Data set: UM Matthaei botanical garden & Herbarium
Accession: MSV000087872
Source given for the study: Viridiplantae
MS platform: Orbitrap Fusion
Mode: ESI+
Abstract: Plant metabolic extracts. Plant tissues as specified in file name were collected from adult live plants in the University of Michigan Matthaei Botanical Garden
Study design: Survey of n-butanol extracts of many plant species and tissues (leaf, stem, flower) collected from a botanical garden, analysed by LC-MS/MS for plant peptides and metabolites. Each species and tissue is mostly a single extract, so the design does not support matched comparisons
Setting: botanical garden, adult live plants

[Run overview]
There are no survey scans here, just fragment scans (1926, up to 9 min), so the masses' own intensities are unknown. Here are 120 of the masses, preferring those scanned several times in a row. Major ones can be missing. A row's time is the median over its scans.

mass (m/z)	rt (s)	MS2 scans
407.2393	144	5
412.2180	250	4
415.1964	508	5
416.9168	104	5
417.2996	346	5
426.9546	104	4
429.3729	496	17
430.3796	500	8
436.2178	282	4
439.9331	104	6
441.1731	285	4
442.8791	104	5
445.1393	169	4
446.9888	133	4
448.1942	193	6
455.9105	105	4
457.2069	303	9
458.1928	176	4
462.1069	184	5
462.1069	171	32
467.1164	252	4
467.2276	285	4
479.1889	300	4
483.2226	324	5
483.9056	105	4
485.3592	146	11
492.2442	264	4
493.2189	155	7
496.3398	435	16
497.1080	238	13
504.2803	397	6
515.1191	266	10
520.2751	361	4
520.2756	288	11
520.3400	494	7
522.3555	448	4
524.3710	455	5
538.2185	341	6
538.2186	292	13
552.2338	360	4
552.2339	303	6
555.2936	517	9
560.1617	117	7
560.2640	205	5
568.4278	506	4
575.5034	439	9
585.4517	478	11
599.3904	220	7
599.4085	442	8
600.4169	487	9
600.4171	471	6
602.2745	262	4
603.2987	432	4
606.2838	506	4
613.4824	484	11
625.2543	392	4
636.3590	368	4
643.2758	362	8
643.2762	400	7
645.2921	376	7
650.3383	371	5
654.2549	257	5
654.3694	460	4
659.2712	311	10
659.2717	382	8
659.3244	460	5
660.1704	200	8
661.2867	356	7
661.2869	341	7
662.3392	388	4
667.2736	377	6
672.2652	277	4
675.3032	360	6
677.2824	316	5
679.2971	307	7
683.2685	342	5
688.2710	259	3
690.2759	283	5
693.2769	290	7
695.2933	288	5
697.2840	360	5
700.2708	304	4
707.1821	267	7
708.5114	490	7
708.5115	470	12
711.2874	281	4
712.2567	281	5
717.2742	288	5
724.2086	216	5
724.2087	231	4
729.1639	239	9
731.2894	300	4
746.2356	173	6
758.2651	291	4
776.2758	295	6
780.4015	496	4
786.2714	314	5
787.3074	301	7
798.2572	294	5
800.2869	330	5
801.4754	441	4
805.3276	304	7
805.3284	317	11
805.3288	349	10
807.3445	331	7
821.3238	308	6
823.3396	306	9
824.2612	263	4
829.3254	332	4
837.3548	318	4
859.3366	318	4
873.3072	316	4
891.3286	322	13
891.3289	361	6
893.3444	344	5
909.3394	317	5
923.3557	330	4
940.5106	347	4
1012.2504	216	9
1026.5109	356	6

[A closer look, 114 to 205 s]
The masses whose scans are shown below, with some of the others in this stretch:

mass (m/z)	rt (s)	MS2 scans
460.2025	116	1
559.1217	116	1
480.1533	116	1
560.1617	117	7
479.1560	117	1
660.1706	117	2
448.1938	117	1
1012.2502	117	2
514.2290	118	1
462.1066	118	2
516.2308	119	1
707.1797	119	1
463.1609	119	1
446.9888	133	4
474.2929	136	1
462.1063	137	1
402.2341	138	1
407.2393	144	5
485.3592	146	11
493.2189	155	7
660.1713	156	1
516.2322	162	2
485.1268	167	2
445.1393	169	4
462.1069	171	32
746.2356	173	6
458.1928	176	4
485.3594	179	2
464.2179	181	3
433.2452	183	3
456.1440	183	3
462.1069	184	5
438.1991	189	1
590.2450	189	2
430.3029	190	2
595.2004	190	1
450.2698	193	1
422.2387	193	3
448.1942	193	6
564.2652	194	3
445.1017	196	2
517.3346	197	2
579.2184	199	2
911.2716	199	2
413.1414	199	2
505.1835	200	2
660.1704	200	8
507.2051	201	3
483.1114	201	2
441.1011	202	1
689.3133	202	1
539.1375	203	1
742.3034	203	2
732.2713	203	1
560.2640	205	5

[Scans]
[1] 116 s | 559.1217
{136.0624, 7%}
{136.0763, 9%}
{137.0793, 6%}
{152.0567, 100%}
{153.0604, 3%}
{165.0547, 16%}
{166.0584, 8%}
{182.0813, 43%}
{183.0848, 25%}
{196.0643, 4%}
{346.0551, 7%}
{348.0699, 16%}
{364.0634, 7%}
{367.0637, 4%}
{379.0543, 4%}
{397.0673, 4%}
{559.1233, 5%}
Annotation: Tentative composition C25H28KO12+. Another ion of the same compound would help confirm this. Much of the strong signal is not assigned to this ion.

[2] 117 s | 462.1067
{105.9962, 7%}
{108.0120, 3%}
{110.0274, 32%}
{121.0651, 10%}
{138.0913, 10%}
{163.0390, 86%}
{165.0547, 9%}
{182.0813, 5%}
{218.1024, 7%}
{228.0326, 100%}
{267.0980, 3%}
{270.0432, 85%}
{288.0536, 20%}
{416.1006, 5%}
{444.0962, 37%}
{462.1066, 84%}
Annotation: Ion formula C18H24NO11S+; adduct and structure open. Confidence 0.96.
Assigned peaks:
- 105.9962: C2H4NO2S+
- 110.0274: C2H8NO2S+
- 121.0651: C8H9O+
- 138.0913: C8H12NO+
- 163.0390: C9H7O3+
- 165.0547: C9H9O3+
- 182.0813: C9H12NO3+
- 218.1024: C9H16NO5+
- 228.0326: C9H10NO4S+
- 270.0432: C11H12NO5S+
- 288.0536: C11H14NO6S+
- 416.1006: C17H22NO9S+ loss of CH2O2
- 444.0962: C18H22NO10S+ loss of H2O
- 462.1066: C18H24NO11S+ precursor

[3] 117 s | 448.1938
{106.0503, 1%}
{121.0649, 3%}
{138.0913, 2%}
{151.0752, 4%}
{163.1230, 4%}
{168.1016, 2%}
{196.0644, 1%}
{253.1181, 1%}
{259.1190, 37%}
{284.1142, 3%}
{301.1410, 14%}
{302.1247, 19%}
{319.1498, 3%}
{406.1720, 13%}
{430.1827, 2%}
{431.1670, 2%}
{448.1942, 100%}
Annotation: Likely formula C19H25N7O6 ([M+H]+, ion C19H26N7O6+). Confidence 0.95. Class: Carboxylic acids and derivatives.
Assigned peaks:
- 121.0649: C8H9O+
- 138.0913: C8H12NO+
- 151.0752: C9H11O2+
- 163.1230: C10H15N2+
- 168.1016: C9H14NO2+
- 259.1190: C13H15N4O2+
- 301.1410: C14H17N6O2+
- 302.1247: C14H16N5O3+
- 406.1720: C18H24N5O6+ loss of CH2N2
- 430.1827: C19H24N7O5+ loss of H2O
- 431.1670: C19H23N6O6+ loss of NH3
- 448.1942: C19H26N7O6+ precursor
Structure candidates for C19H25N7O6 [M+H]+, most likely first:
- NC1=NC2NCC(CNc3ccc(C(=O)NC(CCC(=O)O)C(=O)O)cc3)NC2C(=O)N1 0.07
- NC1(CNc2ccc(C(=O)NC(CCC(=O)O)C(=O)O)cc2)NC(=O)C2=C(NCCN2)N1 0.03
- something else 0.90

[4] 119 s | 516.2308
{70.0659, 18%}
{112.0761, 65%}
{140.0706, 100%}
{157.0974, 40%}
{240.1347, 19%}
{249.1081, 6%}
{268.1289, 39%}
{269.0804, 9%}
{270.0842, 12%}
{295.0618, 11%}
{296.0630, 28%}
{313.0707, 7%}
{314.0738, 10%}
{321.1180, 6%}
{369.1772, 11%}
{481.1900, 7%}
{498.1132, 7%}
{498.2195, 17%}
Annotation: Likely formula C21H33N5O10 ([M+H]+, ion C21H34N5O10+). Confidence 0.96. Class: Polypeptides.
Assigned peaks:
- 70.0659: C4H8N+
- 112.0761: C6H10NO+
- 140.0706: C7H10NO2+
- 157.0974: C7H13N2O2+
- 240.1347: C11H18N3O3+
- 249.1081: C9H17N2O6+
- 268.1289: C12H18N3O4+
- 269.0804: C16H13O4+
- 270.0842: C9H12N5O5+
- 296.0630: C10H10N5O6+
- 314.0738: C10H12N5O7+
- 321.1180: C13H21O9+
- 498.2195: C21H32N5O9+ loss of H2O
Structure candidates for C21H33N5O10 [M+H]+, most likely first:
- CC(=O)N1CCCC1C(=O)NC(CCC(N)=O)C(=O)NC(C(=O)NC(CCC(=O)O)C(=O)O)C(C)O (in silico) 0.19
- something else 0.81

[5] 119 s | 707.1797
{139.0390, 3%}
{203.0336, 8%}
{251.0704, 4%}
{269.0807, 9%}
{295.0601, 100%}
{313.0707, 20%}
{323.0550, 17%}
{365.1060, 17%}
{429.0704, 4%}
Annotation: [M+H]+ of C32H34O18; a weak lead is O=C(OC1CC(O)(C(=O)O)CC(O)C1O)C1=Cc2cc(O)c(O)cc2C(c2ccc(O)c(O)c2)C1C(=O)OC1CC(O)(C(=O)O)CC(O)C1O or something close to it. Confidence 0.51. Class: Aryltetralin lignans.
Assigned peaks:
- 203.0336: C11H7O4+
- 251.0704: C16H11O3+
- 269.0807: C16H13O4+
- 295.0601: C17H11O5+
- 313.0707: C17H13O6+
- 323.0550: C18H11O6+
Structure candidates for C32H34O18 [M+H]+, most likely first:
- O=C(OC1CC(O)(C(=O)O)CC(O)C1O)C1=Cc2cc(O)c(O)cc2C(c2ccc(O)c(O)c2)C1C(=O)OC1CC(O)(C(=O)O)CC(O)C1O 0.30
- O=C(C=Cc1cc(O)c2c(c1)C(c1ccc(O)c(O)c1)C(C(=O)OC1CC(O)(C(=O)O)CC(O)C1O)O2)OC1CC(O)(C(=O)O)CC(O)C1O 0.04
- O=C(C=Cc1ccc(O)c2c1C(C(=O)OC1CC(O)(C(=O)O)CC(O)C1O)C(c1ccc(O)c(O)c1)O2)OC1CC(O)(C(=O)O)CC(O)C1O 0.04
- O=C(C=Cc1cc(O)c2c(c1)C(C(=O)OC1CC(O)(C(=O)O)CC(O)C1O)C(c1ccc(O)c(O)c1)O2)OC1CC(O)(C(=O)O)CC(O)C1O 0.03
- something else 0.59

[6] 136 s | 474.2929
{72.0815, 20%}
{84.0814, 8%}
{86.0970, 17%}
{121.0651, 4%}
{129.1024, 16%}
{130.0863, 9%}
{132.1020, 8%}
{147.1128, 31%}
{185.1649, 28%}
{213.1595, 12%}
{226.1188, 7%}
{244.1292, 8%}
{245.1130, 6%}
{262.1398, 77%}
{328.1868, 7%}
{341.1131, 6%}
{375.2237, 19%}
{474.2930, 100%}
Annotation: Likely formula C21H39N5O7 ([M+H]+, ion C21H40N5O7+). Confidence 1.00. Class: Polypeptides.
Assigned peaks:
- 72.0815: C4H10N+
- 84.0814: C5H10N+
- 86.0970: C5H12N+
- 121.0651: C8H9O+
- 129.1024: C6H13N2O+
- 130.0863: C6H12NO2+
- 132.1020: C6H14NO2+
- 147.1128: C6H15N2O2+
- 185.1649: C10H21N2O+
- 213.1595: C11H21N2O2+
- 226.1188: C10H16N3O3+
- 244.1292: C10H18N3O4+
- 245.1130: C10H17N2O5+
- 262.1398: C10H20N3O5+
- 328.1868: C15H26N3O5+
- 375.2237: C16H31N4O6+ loss of C5H9NO
- 474.2930: C21H40N5O7+ precursor

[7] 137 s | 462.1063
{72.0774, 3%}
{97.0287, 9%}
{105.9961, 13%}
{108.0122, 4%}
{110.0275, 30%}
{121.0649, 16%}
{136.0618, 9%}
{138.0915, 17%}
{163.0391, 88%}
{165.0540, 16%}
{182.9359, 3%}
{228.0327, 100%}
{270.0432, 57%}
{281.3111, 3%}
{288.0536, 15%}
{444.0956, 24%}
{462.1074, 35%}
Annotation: Likely formula C18H23NO11S ([M+H]+, ion C18H24NO11S+). Confidence 0.93.
Assigned peaks:
- 97.0287: C5H5O2+
- 105.9961: C2H4NO2S+
- 110.0275: C2H8NO2S+
- 121.0649: C8H9O+
- 138.0915: C8H12NO+
- 163.0391: C9H7O3+
- 165.0540: C9H9O3+
- 228.0327: C9H10NO4S+
- 270.0432: C11H12NO5S+
- 288.0536: C11H14NO6S+
- 444.0956: C18H22NO10S+ loss of H2O
- 462.1074: C18H24NO11S+ precursor

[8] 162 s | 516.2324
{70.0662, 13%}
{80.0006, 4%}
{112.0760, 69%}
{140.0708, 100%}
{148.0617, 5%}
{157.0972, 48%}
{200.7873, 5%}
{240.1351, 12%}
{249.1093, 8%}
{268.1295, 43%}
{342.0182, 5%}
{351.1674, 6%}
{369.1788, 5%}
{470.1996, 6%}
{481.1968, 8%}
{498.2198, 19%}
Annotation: Likely formula C21H33N5O10 ([M+H]+, ion C21H34N5O10+). Confidence 1.00. Class: Polypeptides.
Assigned peaks:
- 70.0662: C4H8N+
- 112.0760: C6H10NO+
- 140.0708: C7H10NO2+
- 148.0617: C6H6N5+
- 157.0972: C7H13N2O2+
- 240.1351: C11H18N3O3+
- 249.1093: C9H17N2O6+
- 268.1295: C12H18N3O4+
- 351.1674: C16H23N4O5+
- 498.2198: C21H32N5O9+ loss of H2O
Structure candidates for C21H33N5O10 [M+H]+, most likely first:
- CC(=O)N1CCCC1C(=O)NC(CCC(N)=O)C(=O)NC(C(=O)NC(CCC(=O)O)C(=O)O)C(C)O (in silico) 0.19
- something else 0.81

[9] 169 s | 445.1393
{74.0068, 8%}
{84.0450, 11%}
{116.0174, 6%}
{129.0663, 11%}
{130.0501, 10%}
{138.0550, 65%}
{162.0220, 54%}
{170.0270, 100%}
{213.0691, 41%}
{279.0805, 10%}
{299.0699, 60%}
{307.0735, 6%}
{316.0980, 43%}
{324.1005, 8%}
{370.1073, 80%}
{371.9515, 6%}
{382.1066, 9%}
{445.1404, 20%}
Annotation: Likely formula C17H24N4O8S ([M+H]+, ion C17H25N4O8S+). Confidence 0.97. Class: Carboxylic acids and derivatives.
Assigned peaks:
- 74.0068: C2H4NS+
- 84.0450: C4H6NO+
- 116.0174: C4H6NOS+
- 129.0663: C5H9N2O2+
- 130.0501: C5H8NO3+
- 138.0550: C7H8NO2+
- 162.0220: C5H8NO3S+
- 170.0270: C7H8NO2S+
- 213.0691: C9H13N2O2S+
- 279.0805: C13H15N2O3S+
- 299.0699: C12H15N2O5S+
- 316.0980: C14H20O6S+•
- 370.1073: C15H20N3O6S+ loss of C2H5NO2
- 382.1066: C16H20N3O6S+ loss of CH5NO2
- 445.1404: C17H25N4O8S+ precursor
Structure candidates for C17H24N4O8S [M+H]+, most likely first:
- NC(CCC(=O)NC(CSCCCN1C(=O)C=CC1=O)C(=O)NCC(=O)O)C(=O)O (in silico) 0.15
- CC1=CC(=O)N(CCSCC(NC(=O)CCC(N)C(=O)O)C(=O)NCC(=O)O)C1=O (in silico) 0.03
- something else 0.82

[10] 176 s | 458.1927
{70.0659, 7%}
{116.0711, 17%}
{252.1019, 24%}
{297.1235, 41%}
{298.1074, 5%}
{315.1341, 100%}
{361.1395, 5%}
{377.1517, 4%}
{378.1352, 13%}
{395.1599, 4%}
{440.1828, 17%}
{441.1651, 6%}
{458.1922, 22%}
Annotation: Likely formula C23H27N3O7 ([M+H]+, ion C23H28N3O7+). Confidence 0.94. Class: Carboxylic acids and derivatives.
Assigned peaks:
- 70.0659: C4H8N+
- 116.0711: C5H10NO2+
- 252.1019: C16H14NO2+
- 297.1235: C17H17N2O3+
- 298.1074: C17H16NO4+
- 315.1341: C17H19N2O4+
- 361.1395: C18H21N2O6+ loss of C5H7NO
- 378.1352: C22H20NO5+
- 395.1599: C22H23N2O5+ loss of CH5NO2
- 440.1828: C23H26N3O6+ loss of H2O
- 441.1651: C23H25N2O7+ loss of NH3
- 458.1922: C23H28N3O7+ precursor
Structure candidates for C23H27N3O7 [M+H]+, most likely first:
- NC(Cc1ccc(O)c(-c2cc(CC(N)C(=O)N3CCCC3C(=O)O)ccc2O)c1)C(=O)O (in silico) 0.15
- something else 0.85

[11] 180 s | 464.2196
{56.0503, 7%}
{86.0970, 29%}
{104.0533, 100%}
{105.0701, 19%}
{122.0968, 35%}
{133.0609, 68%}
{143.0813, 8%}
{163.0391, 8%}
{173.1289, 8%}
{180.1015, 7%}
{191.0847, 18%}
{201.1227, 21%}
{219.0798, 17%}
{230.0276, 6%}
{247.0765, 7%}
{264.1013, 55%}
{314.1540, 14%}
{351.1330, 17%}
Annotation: Likely formula C18H33N5O7S ([M+H]+, ion C18H34N5O7S+). Confidence 0.97. Class: Polypeptides.
Assigned peaks:
- 56.0503: C3H6N+
- 86.0970: C5H12N+
- 104.0533: C4H10NS+
- 105.0701: C8H9+
- 122.0968: C8H12N+
- 133.0609: C4H9N2O3+
- 143.0813: C6H11N2O2+
- 163.0391: C9H7O3+
- 173.1289: C8H17N2O2+
- 180.1015: C10H14NO2+
- 191.0847: C7H15N2O2S+
- 230.0276: C12H8NO2S+
- 264.1013: C9H18N3O4S+
- 314.1540: C14H24N3O3S+
- 351.1330: C12H23N4O6S+
Structure candidates for C18H33N5O7S [M+H]+, most likely first:
- CCC(C)C(N)C(=O)NC(CO)C(=O)NC(CCSC)C(=O)NC(CC(N)=O)C(=O)O (in silico) 0.13
- something else 0.87

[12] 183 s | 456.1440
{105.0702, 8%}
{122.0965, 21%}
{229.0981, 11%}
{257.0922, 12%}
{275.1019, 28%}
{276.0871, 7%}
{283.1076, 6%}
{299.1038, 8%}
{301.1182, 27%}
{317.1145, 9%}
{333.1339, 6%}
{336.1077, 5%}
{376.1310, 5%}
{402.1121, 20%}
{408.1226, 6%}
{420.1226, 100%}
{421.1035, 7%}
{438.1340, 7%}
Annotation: Formula only (level 4): C20H18FN7O5, [M+H]+.
Assigned peaks:
- 122.0965: C8H12N+
- 257.0922: C14H13N2O3+
- 276.0871: C14H14NO5+
- 283.1076: C16H15N2O3+
- 301.1182: C16H17N2O4+
- 402.1121: C20H13FN7O2+ loss of 3 H2O
- 408.1226: C19H15FN7O3+ loss of CH4O2
- 420.1226: C20H15FN7O3+ loss of 2 H2O
- 438.1340: C20H17FN7O4+ loss of H2O

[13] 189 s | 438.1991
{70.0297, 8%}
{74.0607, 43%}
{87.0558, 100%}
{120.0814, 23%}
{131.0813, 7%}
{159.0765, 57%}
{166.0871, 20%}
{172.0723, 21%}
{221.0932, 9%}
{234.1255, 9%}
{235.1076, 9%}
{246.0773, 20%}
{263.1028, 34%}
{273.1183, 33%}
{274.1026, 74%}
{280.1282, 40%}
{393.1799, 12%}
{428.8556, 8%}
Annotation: Likely formula C19H27N5O7 ([M+H]+, ion C19H28N5O7+). Confidence 0.99. Class: Polypeptides.
Assigned peaks:
- 70.0297: C3H4NO+
- 74.0607: C3H8NO+
- 87.0558: C3H7N2O+
- 120.0814: C8H10N+
- 131.0813: C5H11N2O2+
- 159.0765: C6H11N2O3+
- 166.0871: C9H12NO2+
- 172.0723: C6H10N3O3+
- 221.0932: C11H13N2O3+
- 235.1076: C12H15N2O3+
- 246.0773: C13H12NO4+
- 263.1028: C13H15N2O4+
Structure candidates for C19H27N5O7 [M+H]+, most likely first:
- CC(O)C(N)C(=O)NCC(=O)NC(CC(N)=O)C(=O)NC(Cc1ccccc1)C(=O)O (in silico) 0.16
- something else 0.84

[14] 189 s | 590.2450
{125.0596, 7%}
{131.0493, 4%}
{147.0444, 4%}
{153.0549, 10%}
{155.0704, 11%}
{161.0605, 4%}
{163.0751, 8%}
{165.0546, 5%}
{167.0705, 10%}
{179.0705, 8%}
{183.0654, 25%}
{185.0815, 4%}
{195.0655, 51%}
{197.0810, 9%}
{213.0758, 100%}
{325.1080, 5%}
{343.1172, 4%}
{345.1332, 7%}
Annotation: Likely formula C26H36O14 ([M+NH4]+, ion C26H40NO14+). Confidence 0.99. Class: Lignan glycosides.
Assigned peaks:
- 125.0596: C7H9O2+
- 153.0549: C8H9O3+
- 155.0704: C8H11O3+
- 161.0605: C10H9O2+
- 163.0751: C10H11O2+
- 165.0546: C9H9O3+
- 167.0705: C9H11O3+
- 179.0705: C10H11O3+
- 183.0654: C9H11O4+
- 185.0815: C9H13O4+
- 195.0655: C10H11O4+
- 197.0810: C10H13O4+
- 213.0758: C10H13O5+

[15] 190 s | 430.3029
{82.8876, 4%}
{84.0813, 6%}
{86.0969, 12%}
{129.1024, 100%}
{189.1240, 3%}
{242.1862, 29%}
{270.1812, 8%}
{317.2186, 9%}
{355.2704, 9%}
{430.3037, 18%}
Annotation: Likely formula C20H39N5O5 ([M+H]+, ion C20H40N5O5+). Confidence 0.99. Class: Polypeptides.
Assigned peaks:
- 84.0813: C5H10N+
- 86.0969: C5H12N+
- 129.1024: C6H13N2O+
- 242.1862: C12H24N3O2+
- 270.1812: C13H24N3O3+
- 317.2186: C14H29N4O4+
- 355.2704: C18H35N4O3+ loss of C2H5NO2
- 430.3037: C20H40N5O5+ precursor

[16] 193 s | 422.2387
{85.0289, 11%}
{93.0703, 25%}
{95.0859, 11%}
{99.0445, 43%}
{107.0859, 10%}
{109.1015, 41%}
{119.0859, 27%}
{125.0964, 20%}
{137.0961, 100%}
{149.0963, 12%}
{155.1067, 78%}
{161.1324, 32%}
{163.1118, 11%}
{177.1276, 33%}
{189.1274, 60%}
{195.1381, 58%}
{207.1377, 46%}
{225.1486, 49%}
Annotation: Ion formula C19H36NO9+; adduct and structure open. Confidence 1.00.
Assigned peaks:
- 85.0289: C4H5O2+
- 93.0703: C7H9+
- 95.0859: C7H11+
- 99.0445: C5H7O2+
- 107.0859: C8H11+
- 109.1015: C8H13+
- 119.0859: C9H11+
- 125.0964: C8H13O+
- 137.0961: C9H13O+
- 149.0963: C10H13O+
- 155.1067: C9H15O2+
- 161.1324: C12H17+
- 163.1118: C11H15O+
- 177.1276: C12H17O+
- 189.1274: C13H17O+
- 195.1381: C12H19O2+
- 207.1377: C13H19O2+
- 225.1486: C13H21O3+

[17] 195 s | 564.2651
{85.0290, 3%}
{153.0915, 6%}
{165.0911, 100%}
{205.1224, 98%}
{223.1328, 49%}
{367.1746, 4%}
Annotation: Likely formula C25H38O13 ([M+NH4]+, ion C25H42NO13+). Confidence 0.95.
Assigned peaks:
- 153.0915: C9H13O2+
- 165.0911: C10H13O2+
- 205.1224: C13H17O2+
- 223.1328: C13H19O3+

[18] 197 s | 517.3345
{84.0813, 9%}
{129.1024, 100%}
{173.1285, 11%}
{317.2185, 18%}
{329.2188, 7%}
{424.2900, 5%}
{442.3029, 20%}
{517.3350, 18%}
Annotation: Likely formula C23H44N6O7 ([M+H]+, ion C23H45N6O7+). Confidence 0.99.
Assigned peaks:
- 84.0813: C5H10N+
- 129.1024: C6H13N2O+
- 173.1285: C8H17N2O2+
- 317.2185: C14H29N4O4+
- 329.2188: C15H29N4O4+
- 442.3029: C21H40N5O5+ loss of C2H5NO2
- 517.3350: C23H45N6O7+ precursor

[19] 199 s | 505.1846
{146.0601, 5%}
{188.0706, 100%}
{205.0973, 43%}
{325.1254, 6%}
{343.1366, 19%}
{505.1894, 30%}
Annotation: Tentative composition C21H31N2O12+. The selected precursor is its M+2 isotope peak. Confidence 0.51.

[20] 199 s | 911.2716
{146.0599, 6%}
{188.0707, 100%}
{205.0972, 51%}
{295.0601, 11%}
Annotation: Tentative composition C39H50NaO23+. The selected precursor is its M+2 isotope peak.

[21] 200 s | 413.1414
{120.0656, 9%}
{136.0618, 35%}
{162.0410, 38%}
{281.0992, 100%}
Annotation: Tentatively N6-Threonylcarbamoyladenosine, CC(O)C(NC(=O)Nc1ncnc2c1ncn2C1OC(CO)C(O)C1O)C(=O)O (C15H20N6O8, [M+H]+). Confidence 0.68. Class: Purine nucleosides.
Assigned peaks:
- 120.0656: C4H10NO3+
- 136.0618: C5H6N5+
- 162.0410: C6H4N5O+
- 281.0992: C10H13N6O4+
Structure candidates for C15H20N6O8 [M+H]+, most likely first:
- N6-Threonylcarbamoyladenosine, CC(O)C(NC(=O)Nc1ncnc2c1ncn2C1OC(CO)C(O)C1O)C(=O)O 0.68
- something else 0.32

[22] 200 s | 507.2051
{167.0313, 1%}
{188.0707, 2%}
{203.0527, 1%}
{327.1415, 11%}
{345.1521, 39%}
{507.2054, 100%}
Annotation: Likely formula C20H36O13 ([M+Na]+, ion C20H36NaO13+). Confidence 0.92.
Assigned peaks:
- 327.1415: C14H24NaO7+
- 345.1521: C14H26NaO8+
- 507.2054: C20H36NaO13+ precursor

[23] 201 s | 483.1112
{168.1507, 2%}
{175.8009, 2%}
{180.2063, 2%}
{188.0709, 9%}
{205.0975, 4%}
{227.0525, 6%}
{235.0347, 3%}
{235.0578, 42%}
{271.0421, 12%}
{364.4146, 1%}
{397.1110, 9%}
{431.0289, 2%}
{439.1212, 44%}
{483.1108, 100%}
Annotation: Likely formula C19H24O13 ([M+Na]+, ion C19H24NaO13+). Confidence 0.98.
Assigned peaks:
- 227.0525: C8H12NaO6+
- 235.0578: C10H12NaO5+
- 271.0421: C9H12NaO8+
- 397.1110: C16H22NaO10+ loss of C3H2O3
- 439.1212: C18H24NaO11+ loss of CO2
- 483.1108: C19H24NaO13+ precursor

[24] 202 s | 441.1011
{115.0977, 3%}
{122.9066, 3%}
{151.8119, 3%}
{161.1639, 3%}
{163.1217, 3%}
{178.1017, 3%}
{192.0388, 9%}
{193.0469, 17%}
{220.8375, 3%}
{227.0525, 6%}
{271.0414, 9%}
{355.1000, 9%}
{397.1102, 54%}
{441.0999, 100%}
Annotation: Likely formula C17H22O12 ([M+Na]+, ion C17H22NaO12+). Confidence 0.98. Class: Organooxygen compounds.
Assigned peaks:
- 192.0388: C8H9NaO4+•
- 193.0469: C8H10NaO4+
- 227.0525: C8H12NaO6+
- 355.1000: C14H20NaO9+ loss of C3H2O3
- 397.1102: C16H22NaO10+ loss of CO2
- 441.0999: C17H22NaO12+ precursor
Structure candidates for C17H22O12 [M+Na]+, most likely first:
- COc1cc(O)cc(OC)c1OC1OC(COC(=O)CC(=O)O)C(O)C(O)C1O (in silico) 0.13
- COc1cc(OC2OC(COC(=O)CC(=O)O)C(O)C(O)C2O)cc(OC)c1O (in silico) 0.11
- something else 0.76

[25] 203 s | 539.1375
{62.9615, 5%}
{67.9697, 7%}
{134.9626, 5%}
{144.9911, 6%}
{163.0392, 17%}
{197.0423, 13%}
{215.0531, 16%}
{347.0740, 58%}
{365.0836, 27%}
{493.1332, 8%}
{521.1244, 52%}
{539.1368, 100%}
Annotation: Likely formula C22H28O14 ([M+Na]+, ion C22H28NaO14+). Confidence 0.96.
Assigned peaks:
- 163.0392: C9H7O3+
- 197.0423: C7H10NaO5+
- 215.0531: C7H12NaO6+
- 347.0740: C15H16NaO8+
- 493.1332: C21H26NaO12+ loss of CH2O2
- 539.1368: C22H28NaO14+ precursor
Structure candidates for C22H28O14 [M+Na]+, most likely first:
- O=C(C=Cc1ccc(OC2OC(CO)C(O)C(O)C2O)c(O)c1)OC1CC(O)(C(=O)O)CC(O)C1O 0.06
- 4-O-(4-O-glucopyranosylcaffeoyl)quinic acid, O=C(C=Cc1ccc(OC2OC(CO)C(O)C(O)C2O)c(O)c1)OC1C(O)CC(O)(C(=O)O)CC1O 0.06
- O=C(C=Cc1ccc(O)c(OC2OC(CO)C(O)C(O)C2O)c1)OC1C(O)CC(O)(C(=O)O)CC1O 0.04
- something else 0.84

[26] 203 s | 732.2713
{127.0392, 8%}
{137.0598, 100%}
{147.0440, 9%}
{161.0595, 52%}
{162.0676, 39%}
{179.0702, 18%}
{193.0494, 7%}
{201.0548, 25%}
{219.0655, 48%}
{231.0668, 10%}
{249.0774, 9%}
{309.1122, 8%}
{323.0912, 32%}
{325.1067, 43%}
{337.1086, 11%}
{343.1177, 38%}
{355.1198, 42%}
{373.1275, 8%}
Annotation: Ion formula C32H46NO18+; adduct and structure open. Confidence 1.00.
Assigned peaks:
- 127.0392: C6H7O3+
- 137.0598: C8H9O2+
- 147.0440: C9H7O2+
- 161.0595: C10H9O2+
- 162.0676: C10H10O2+•
- 179.0702: C10H11O3+
- 193.0494: C10H9O4+
- 201.0548: C12H9O3+
- 219.0655: C12H11O4+
- 309.1122: C19H17O4+
- 323.0912: C19H15O5+
- 325.1067: C19H17O5+
- 337.1086: C20H17O5+
- 343.1177: C19H19O6+
- 355.1198: C23H17NO3+•

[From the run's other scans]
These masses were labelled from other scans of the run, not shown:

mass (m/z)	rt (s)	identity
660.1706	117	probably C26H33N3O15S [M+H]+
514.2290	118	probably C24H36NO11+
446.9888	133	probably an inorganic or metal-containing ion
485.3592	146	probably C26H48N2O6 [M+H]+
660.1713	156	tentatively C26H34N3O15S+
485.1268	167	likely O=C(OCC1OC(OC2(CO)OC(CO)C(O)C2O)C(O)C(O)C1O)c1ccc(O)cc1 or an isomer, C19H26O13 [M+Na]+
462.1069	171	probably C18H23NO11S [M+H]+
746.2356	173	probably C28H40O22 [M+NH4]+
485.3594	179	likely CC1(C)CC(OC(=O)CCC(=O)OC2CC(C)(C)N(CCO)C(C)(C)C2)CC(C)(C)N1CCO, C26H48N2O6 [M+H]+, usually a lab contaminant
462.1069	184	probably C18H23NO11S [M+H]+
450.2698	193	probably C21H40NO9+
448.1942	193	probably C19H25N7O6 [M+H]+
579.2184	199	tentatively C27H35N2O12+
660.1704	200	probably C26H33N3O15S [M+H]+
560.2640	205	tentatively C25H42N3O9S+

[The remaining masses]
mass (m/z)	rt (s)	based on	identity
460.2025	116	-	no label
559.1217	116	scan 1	tentatively C25H28KO12+ (the spectrum may be mixed)
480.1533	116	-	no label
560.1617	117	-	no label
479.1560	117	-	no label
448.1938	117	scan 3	probably C19H25N7O6 [M+H]+
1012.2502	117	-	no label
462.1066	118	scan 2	C18H24NO11S+
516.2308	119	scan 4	probably C21H33N5O10 [M+H]+
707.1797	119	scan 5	tentatively O=C(OC1CC(O)(C(=O)O)CC(O)C1O)C1=Cc2cc(O)c(O)cc2C(c2ccc(O)c(O)c2)C1C(=O)OC1CC(O)(C(=O)O)CC(O)C1O or an isomer, C32H34O18 [M+H]+
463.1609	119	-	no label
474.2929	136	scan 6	probably C21H39N5O7 [M+H]+
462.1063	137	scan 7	probably C18H23NO11S [M+H]+
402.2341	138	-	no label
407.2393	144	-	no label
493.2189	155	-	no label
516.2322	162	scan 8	probably C21H33N5O10 [M+H]+
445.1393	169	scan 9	probably C17H24N4O8S [M+H]+
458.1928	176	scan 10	probably C23H27N3O7 [M+H]+
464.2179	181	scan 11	probably C18H33N5O7S [M+H]+
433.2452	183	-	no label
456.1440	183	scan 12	probably C20H18FN7O5 [M+H]+
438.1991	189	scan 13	probably C19H27N5O7 [M+H]+
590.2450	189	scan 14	probably C26H36O14 [M+NH4]+
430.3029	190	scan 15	probably C20H39N5O5 [M+H]+
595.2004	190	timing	probably [M+Na]+ of the molecule that gives 590.2450 (C26H36O14)
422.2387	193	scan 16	C19H36NO9+
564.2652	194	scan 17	probably C25H38O13 [M+NH4]+
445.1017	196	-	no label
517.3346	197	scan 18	probably C23H44N6O7 [M+H]+
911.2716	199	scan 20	perhaps an isotope peak of C39H50NaO23+
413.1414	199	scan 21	tentatively N6-Threonylcarbamoyladenosine, C15H20N6O8 [M+H]+
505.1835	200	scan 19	perhaps an isotope peak of C21H31N2O12+
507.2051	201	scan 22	probably C20H36O13 [M+Na]+
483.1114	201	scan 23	probably C19H24O13 [M+Na]+
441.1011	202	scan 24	probably C17H22O12 [M+Na]+
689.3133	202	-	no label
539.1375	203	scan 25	probably C22H28O14 [M+Na]+
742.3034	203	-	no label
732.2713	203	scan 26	C32H46NO18+

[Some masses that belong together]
- At 189 s, 2 masses probably come from one molecule, C26H36O14: 590.2450 [M+NH4]+ and 595.2004 [M+Na]+.